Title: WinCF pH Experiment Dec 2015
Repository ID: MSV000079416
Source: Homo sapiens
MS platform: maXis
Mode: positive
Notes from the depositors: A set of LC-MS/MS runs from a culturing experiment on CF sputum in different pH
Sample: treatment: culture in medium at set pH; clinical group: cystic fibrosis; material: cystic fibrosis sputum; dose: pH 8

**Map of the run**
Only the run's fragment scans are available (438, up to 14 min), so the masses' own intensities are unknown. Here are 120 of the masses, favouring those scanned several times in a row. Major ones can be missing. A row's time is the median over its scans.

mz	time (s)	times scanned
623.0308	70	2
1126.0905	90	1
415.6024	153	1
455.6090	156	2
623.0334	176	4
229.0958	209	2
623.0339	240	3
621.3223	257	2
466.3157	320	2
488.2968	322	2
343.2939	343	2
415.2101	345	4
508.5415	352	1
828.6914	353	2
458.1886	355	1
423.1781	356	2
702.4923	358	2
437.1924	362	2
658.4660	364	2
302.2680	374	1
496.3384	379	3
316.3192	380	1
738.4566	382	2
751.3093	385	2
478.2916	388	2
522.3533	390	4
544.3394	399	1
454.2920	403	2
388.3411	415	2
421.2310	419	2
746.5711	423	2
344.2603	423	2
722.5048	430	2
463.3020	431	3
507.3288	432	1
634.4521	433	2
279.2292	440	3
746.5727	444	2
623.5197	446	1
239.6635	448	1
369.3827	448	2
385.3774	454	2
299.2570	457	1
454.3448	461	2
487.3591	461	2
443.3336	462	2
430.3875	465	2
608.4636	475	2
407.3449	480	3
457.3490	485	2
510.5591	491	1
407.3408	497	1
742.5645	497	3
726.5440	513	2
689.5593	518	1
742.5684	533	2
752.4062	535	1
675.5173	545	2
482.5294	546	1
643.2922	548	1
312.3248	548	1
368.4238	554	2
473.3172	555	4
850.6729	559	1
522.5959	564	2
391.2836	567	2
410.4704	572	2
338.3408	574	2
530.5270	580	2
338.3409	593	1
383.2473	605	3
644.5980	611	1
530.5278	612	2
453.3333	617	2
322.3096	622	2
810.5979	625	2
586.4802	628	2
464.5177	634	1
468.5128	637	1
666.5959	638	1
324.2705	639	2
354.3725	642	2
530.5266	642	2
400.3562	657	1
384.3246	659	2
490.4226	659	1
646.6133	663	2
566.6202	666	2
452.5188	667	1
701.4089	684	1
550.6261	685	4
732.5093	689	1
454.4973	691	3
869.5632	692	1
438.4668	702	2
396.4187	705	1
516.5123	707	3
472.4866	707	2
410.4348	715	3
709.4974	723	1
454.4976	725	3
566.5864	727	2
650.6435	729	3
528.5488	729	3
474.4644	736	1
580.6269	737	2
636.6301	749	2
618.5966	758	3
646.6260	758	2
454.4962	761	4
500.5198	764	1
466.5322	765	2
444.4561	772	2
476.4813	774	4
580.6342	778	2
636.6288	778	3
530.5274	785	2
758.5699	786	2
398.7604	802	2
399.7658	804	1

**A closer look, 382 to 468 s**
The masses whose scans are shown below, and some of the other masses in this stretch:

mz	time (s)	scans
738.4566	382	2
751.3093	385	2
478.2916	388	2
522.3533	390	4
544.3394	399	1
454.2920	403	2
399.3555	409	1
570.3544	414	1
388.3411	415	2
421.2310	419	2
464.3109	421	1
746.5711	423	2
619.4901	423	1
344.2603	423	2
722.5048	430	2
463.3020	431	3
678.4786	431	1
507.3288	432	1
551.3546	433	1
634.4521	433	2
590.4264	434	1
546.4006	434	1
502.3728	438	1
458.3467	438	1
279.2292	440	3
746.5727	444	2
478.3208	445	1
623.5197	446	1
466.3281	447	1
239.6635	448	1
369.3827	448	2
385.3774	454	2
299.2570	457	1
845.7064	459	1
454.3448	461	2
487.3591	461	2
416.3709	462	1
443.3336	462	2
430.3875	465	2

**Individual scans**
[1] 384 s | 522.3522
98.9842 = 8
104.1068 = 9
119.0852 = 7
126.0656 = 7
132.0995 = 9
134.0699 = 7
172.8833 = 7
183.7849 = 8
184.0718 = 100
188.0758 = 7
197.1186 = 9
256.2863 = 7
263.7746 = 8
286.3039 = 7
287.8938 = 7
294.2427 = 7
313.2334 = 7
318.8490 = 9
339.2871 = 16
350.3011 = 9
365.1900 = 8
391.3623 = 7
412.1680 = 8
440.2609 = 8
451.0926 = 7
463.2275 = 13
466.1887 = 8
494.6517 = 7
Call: Fragments are those of a lysophosphatidylcholine. Mass fits LPC 18:1, C26H52NO7P, as [M+H]+. Double-bond position and branching are not determined.
Peak formulas, by exact mass:
  98.9842 H4O4P+
  104.1068 C5H14NO+
  119.0852 C9H11+
  294.2427 C18H32NO2+
  339.2871 C21H39O3+ loss of C5H14NO4P

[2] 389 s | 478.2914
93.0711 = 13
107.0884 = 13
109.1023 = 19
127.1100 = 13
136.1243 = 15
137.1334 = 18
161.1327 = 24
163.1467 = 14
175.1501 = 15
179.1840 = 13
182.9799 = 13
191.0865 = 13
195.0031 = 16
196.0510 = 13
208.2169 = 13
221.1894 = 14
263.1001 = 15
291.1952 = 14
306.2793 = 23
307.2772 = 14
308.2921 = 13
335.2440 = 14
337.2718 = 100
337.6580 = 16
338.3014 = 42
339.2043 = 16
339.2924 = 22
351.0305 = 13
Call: LPE 18:2, C23H44NO7P, [M+H]+; lysophosphatidylethanolamine by its class-specific fragments.
Peak formulas, by exact mass:
  161.1327 C12H17+
  163.1467 C12H19+
  221.1894 C15H25O+
  306.2793 C20H36NO+ loss of C3H9O6P
  308.2921 C20H38NO+ loss of C3H7O6P
  335.2440 C20H33NO3+•
  337.2718 C21H37O3+ loss of C2H8NO4P

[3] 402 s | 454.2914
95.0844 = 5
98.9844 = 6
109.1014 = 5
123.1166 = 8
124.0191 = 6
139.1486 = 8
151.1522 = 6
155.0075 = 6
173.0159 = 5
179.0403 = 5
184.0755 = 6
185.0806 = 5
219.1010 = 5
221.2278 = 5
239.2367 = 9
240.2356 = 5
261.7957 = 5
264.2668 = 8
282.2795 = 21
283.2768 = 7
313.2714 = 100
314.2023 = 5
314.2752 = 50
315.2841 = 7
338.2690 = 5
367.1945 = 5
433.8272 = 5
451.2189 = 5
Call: Ion formula C21H45NO7P+; adduct and structure open. (p = 1.00). Class: Glycerophospholipids.
Peak formulas, by exact mass:
  95.0844 C7H11+
  98.9844 H4O4P+
  109.1014 C8H13+
  123.1166 C9H15+
  139.1486 C10H19+
  185.0806 C9H13O4+
  219.1010 C13H15O3+
  239.2367 C16H31O+
  264.2668 C18H34N+
  282.2795 C18H36NO+ loss of C3H9O6P
  313.2714 C19H37O3+ loss of C2H8NO4P
  338.2690 C20H36NO3+

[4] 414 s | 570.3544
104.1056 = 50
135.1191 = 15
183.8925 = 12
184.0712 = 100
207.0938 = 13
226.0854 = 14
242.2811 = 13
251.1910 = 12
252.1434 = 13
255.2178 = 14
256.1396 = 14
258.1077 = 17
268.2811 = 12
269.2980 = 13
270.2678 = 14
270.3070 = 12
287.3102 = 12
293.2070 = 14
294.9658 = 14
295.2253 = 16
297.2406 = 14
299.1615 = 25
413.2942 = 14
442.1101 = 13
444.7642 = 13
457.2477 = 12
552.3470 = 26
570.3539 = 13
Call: [M+H]+ of LPC 22:5, C30H52NO7P (rule-based lipid annotation).
Peak formulas, by exact mass:
  104.1056 C5H14NO+
  226.0854 C14H12NO2+
  258.1077 C8H21NO6P+
  295.2253 C18H31O3+
  297.2406 C18H33O3+
  457.2477 C27H38O4P+
  570.3539 C30H53NO7P+ (precursor)

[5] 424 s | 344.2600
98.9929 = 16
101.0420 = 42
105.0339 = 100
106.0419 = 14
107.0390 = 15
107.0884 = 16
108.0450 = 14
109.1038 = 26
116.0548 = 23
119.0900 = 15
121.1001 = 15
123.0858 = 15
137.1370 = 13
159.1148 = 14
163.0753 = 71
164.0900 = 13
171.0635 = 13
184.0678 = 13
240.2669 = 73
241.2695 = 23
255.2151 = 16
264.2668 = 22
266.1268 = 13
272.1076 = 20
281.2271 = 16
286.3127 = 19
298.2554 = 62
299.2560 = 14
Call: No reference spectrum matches. Tentative formulas, best first: C19H38NO2S+, score 0.32. Precursor loses CH2O2 to 298.2554. Fragments with one fitting formula: 121.1001 C9H13+, 108.0450 C6H6NO+.

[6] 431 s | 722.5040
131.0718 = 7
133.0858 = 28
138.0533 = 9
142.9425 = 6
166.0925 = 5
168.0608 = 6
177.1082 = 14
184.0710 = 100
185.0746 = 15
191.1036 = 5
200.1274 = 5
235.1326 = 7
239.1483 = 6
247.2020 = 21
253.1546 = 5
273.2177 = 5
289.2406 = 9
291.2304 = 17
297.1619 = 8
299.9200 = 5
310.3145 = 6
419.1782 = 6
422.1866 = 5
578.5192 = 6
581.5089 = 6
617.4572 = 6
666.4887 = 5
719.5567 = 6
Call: Best ion formula, uncertain: C41H73NO7P+. This scan alone may not settle the call.

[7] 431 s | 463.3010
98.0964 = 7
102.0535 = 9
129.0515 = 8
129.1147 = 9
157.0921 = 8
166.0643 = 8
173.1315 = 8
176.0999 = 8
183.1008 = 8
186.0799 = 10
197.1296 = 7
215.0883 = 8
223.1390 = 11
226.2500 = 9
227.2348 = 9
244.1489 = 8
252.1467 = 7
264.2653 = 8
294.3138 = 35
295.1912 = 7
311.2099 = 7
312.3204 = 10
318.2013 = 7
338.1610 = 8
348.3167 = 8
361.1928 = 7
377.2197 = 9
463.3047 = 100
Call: Best ion formula, uncertain: C25H44NaO6+. This ion alone may not settle the call.

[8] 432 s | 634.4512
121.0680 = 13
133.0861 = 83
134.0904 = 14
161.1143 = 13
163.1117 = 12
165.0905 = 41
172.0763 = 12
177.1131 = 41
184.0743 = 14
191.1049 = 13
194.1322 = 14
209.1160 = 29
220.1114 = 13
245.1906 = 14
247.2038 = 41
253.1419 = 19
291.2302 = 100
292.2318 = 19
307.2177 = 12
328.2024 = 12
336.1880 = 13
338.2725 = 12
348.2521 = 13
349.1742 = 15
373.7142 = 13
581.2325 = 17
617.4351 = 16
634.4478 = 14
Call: Ion formula C33H64NO10+; adduct and structure open. (p = 0.94).
Peak formulas, by exact mass:
  133.0861 C6H13O3+
  163.1117 C11H15O+
  165.0905 C10H13O2+
  177.1131 C11H15NO+•
  191.1049 C12H15O2+
  209.1160 C12H17O3+
  220.1114 C16H14N+
  245.1906 C17H25O+
  247.2038 C17H27O+
  253.1419 C14H21O4+
  291.2302 C19H31O2+
  348.2521 C21H34NO3+
  634.4478 C33H64NO10+ (precursor)

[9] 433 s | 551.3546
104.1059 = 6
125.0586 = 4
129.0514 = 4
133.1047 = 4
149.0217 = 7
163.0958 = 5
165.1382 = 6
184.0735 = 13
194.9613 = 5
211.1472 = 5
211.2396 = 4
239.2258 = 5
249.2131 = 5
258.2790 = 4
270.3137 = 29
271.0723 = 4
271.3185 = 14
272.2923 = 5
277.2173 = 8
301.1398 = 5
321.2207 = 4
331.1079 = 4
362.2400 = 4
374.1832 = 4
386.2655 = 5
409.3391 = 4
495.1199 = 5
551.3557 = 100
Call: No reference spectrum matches. No formula scored well. Fragments with one fitting formula: 165.1382 C10H17N2+, 104.1059 C5H14NO+. Possible markers: 104.1059 (choline).

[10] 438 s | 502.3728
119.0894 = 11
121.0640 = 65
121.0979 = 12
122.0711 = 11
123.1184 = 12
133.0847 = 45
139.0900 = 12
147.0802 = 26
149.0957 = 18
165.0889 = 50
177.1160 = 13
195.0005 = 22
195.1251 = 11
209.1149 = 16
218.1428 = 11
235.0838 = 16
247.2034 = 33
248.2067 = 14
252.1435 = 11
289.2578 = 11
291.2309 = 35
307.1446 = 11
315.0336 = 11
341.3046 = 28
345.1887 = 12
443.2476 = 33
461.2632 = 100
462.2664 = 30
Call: Best ion formula, uncertain: C27H52NO7+. This scan alone may not settle the call. Some main peaks are unassigned, so the spectrum may be mixed.

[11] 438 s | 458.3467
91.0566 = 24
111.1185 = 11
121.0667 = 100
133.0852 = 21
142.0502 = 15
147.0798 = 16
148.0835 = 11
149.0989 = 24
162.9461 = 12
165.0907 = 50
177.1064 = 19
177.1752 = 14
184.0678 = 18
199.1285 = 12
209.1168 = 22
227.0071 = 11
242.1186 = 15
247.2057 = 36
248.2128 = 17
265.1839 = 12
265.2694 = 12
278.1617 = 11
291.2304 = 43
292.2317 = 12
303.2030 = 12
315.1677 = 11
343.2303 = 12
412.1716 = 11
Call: Best ion formula, uncertain: C25H48NO6+. This scan alone may not settle the call. Some main peaks are unassigned, so the spectrum may be mixed.

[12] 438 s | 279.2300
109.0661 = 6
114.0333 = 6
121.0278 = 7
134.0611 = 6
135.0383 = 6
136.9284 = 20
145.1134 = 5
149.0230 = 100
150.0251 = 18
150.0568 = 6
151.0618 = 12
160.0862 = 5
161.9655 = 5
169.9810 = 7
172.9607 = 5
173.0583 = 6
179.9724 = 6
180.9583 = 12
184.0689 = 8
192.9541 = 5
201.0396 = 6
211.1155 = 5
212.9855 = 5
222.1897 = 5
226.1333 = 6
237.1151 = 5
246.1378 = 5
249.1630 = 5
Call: Best ion formula, uncertain: C18H31O2+. Some main peaks are unassigned, so the spectrum may be mixed.

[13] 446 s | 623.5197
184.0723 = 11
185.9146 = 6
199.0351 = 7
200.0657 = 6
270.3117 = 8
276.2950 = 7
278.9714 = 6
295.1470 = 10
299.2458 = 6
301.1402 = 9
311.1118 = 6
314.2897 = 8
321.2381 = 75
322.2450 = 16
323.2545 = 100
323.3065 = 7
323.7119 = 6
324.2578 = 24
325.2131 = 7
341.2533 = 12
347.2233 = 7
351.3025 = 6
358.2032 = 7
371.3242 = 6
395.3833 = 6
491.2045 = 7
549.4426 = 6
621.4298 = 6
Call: Best ion formula, uncertain: C36H72NaO6+. This scan alone may not settle the call. (p = 0.88).
Peak formulas, by exact mass:
  321.2381 C18H34NaO3+
  323.2545 C18H36NaO3+

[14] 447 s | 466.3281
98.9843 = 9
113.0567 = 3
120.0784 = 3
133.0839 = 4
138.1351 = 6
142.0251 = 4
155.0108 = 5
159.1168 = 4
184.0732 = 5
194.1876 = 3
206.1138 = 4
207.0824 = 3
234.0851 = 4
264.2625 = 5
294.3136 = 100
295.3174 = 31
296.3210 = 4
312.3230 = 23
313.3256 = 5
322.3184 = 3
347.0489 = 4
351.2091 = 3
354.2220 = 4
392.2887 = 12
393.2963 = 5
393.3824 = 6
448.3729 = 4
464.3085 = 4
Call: Ion C23H49NO6P+, likely [M+H]+ of C23H48NO6P; structure open. (p = 0.92). Class: Glycerophospholipids.
Possible structures for C23H48NO6P [M+H]+ (probability):
  9% CCCCCCCCC=CCCCCCCCCNCCOP(=O)(O)OCC(O)CO (in silico)
  91% other
Peak formulas, by exact mass:
  98.9843 H4O4P+
  155.0108 C3H8O5P+
  159.1168 C12H15+
  294.3136 C20H40N+ loss of C3H9O6P
  312.3230 C20H42NO+ loss of C3H7O5P
  392.2887 C20H43NO4P+ loss of C3H6O2

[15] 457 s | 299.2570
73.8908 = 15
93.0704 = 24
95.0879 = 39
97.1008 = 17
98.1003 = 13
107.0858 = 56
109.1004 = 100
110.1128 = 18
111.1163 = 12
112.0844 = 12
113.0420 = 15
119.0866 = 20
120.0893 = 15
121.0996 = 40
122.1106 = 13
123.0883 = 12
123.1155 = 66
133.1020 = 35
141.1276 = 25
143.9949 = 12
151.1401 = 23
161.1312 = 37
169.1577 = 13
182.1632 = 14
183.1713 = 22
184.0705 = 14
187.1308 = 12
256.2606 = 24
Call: Ion formula C18H35O3+; adduct and structure open.

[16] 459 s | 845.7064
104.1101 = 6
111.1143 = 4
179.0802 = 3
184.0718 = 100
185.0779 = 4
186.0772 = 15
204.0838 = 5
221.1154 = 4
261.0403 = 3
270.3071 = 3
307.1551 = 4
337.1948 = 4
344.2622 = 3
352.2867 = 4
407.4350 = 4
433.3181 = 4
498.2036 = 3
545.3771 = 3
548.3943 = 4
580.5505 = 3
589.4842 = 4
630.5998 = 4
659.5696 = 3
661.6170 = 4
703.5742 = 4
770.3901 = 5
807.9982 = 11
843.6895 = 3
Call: Best ion formula, uncertain: C48H98N2O7P+. (p = 0.81). Class: Glycerophospholipids.
Peak formulas, by exact mass:
  407.4350 C27H55N2+
  661.6170 C42H81N2O3+

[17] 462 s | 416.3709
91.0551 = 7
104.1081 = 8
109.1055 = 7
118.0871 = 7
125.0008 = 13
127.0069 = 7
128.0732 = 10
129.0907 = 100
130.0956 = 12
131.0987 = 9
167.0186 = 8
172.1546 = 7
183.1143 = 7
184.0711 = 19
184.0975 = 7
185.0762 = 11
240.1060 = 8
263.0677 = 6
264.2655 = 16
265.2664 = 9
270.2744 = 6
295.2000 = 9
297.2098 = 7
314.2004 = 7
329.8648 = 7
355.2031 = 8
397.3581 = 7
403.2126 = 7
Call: Best ion formula, uncertain: C24H50NO4+. (p = 0.87).
Possible structures for C24H46O4 [M+NH4]+ (probability):
  46% Dilauroyl peroxide, CCCCCCCCCCCC(=O)OOC(=O)CCCCCCCCCCC
  54% other
Peak formulas, by exact mass:
  129.0907 C7H13O2+

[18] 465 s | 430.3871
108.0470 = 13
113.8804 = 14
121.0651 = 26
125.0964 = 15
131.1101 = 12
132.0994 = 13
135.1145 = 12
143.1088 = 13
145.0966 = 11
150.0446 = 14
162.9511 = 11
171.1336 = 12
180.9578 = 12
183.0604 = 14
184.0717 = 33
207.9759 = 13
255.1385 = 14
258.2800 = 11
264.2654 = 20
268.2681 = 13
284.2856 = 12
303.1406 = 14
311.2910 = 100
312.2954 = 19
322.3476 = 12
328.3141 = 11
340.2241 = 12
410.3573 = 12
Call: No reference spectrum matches. No formula scored well. Fragments with one fitting formula: 125.0964 C8H13O+, 121.0651 C8H9O+.

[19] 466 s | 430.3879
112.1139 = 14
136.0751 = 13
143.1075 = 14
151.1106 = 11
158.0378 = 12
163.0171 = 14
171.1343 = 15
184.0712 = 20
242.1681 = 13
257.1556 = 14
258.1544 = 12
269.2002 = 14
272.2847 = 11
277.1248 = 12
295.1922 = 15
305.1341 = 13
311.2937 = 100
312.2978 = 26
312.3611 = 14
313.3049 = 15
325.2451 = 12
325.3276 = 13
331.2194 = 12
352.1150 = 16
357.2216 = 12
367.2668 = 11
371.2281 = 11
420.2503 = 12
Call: Best ion formula, uncertain: C25H52NO4+. This scan alone may not settle the call. Some main peaks are unassigned, so the spectrum may be mixed.

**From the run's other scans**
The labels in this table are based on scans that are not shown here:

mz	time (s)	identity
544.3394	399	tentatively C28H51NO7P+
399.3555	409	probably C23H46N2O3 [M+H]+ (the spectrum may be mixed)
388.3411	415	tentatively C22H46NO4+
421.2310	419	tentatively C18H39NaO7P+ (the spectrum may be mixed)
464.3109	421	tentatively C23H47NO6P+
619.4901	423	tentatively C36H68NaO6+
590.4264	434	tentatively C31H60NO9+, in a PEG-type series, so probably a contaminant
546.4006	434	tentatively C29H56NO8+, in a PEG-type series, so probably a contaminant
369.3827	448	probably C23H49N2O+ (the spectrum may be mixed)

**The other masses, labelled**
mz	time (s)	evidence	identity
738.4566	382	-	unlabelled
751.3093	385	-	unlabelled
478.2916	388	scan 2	LPE 18:2, C23H44NO7P [M+H]+
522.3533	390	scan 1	LPC 18:1, C26H52NO7P [M+H]+
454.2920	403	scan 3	C21H45NO7P+
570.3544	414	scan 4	LPC 22:5, C30H52NO7P [M+H]+
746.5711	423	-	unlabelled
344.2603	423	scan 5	unlabelled
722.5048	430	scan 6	tentatively C41H73NO7P+, in a PEG-type series, so probably a contaminant
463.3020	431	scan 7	tentatively C25H44NaO6+
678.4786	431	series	likely a PEG-type polymer or detergent, one of a series 44.026 Da apart in neutral mass
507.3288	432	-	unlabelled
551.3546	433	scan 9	unlabelled
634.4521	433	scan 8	C33H64NO10+, in a PEG-type series, so probably a contaminant
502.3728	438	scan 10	tentatively C27H52NO7+ (the spectrum may be mixed), in a PEG-type series, so probably a contaminant
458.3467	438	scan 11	tentatively C25H48NO6+ (the spectrum may be mixed), in a PEG-type series, so probably a contaminant
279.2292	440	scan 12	tentatively C18H31O2+ (the spectrum may be mixed)
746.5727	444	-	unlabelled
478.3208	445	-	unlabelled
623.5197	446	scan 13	tentatively C36H72NaO6+
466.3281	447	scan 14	probably C23H48NO6P [M+H]+
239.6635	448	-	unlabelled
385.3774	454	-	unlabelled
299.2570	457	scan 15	probably C18H35O3+
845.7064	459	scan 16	tentatively C48H98N2O7P+
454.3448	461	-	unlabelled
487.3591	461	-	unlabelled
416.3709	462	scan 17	tentatively C24H50NO4+
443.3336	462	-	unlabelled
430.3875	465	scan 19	tentatively C25H52NO4+ (the spectrum may be mixed)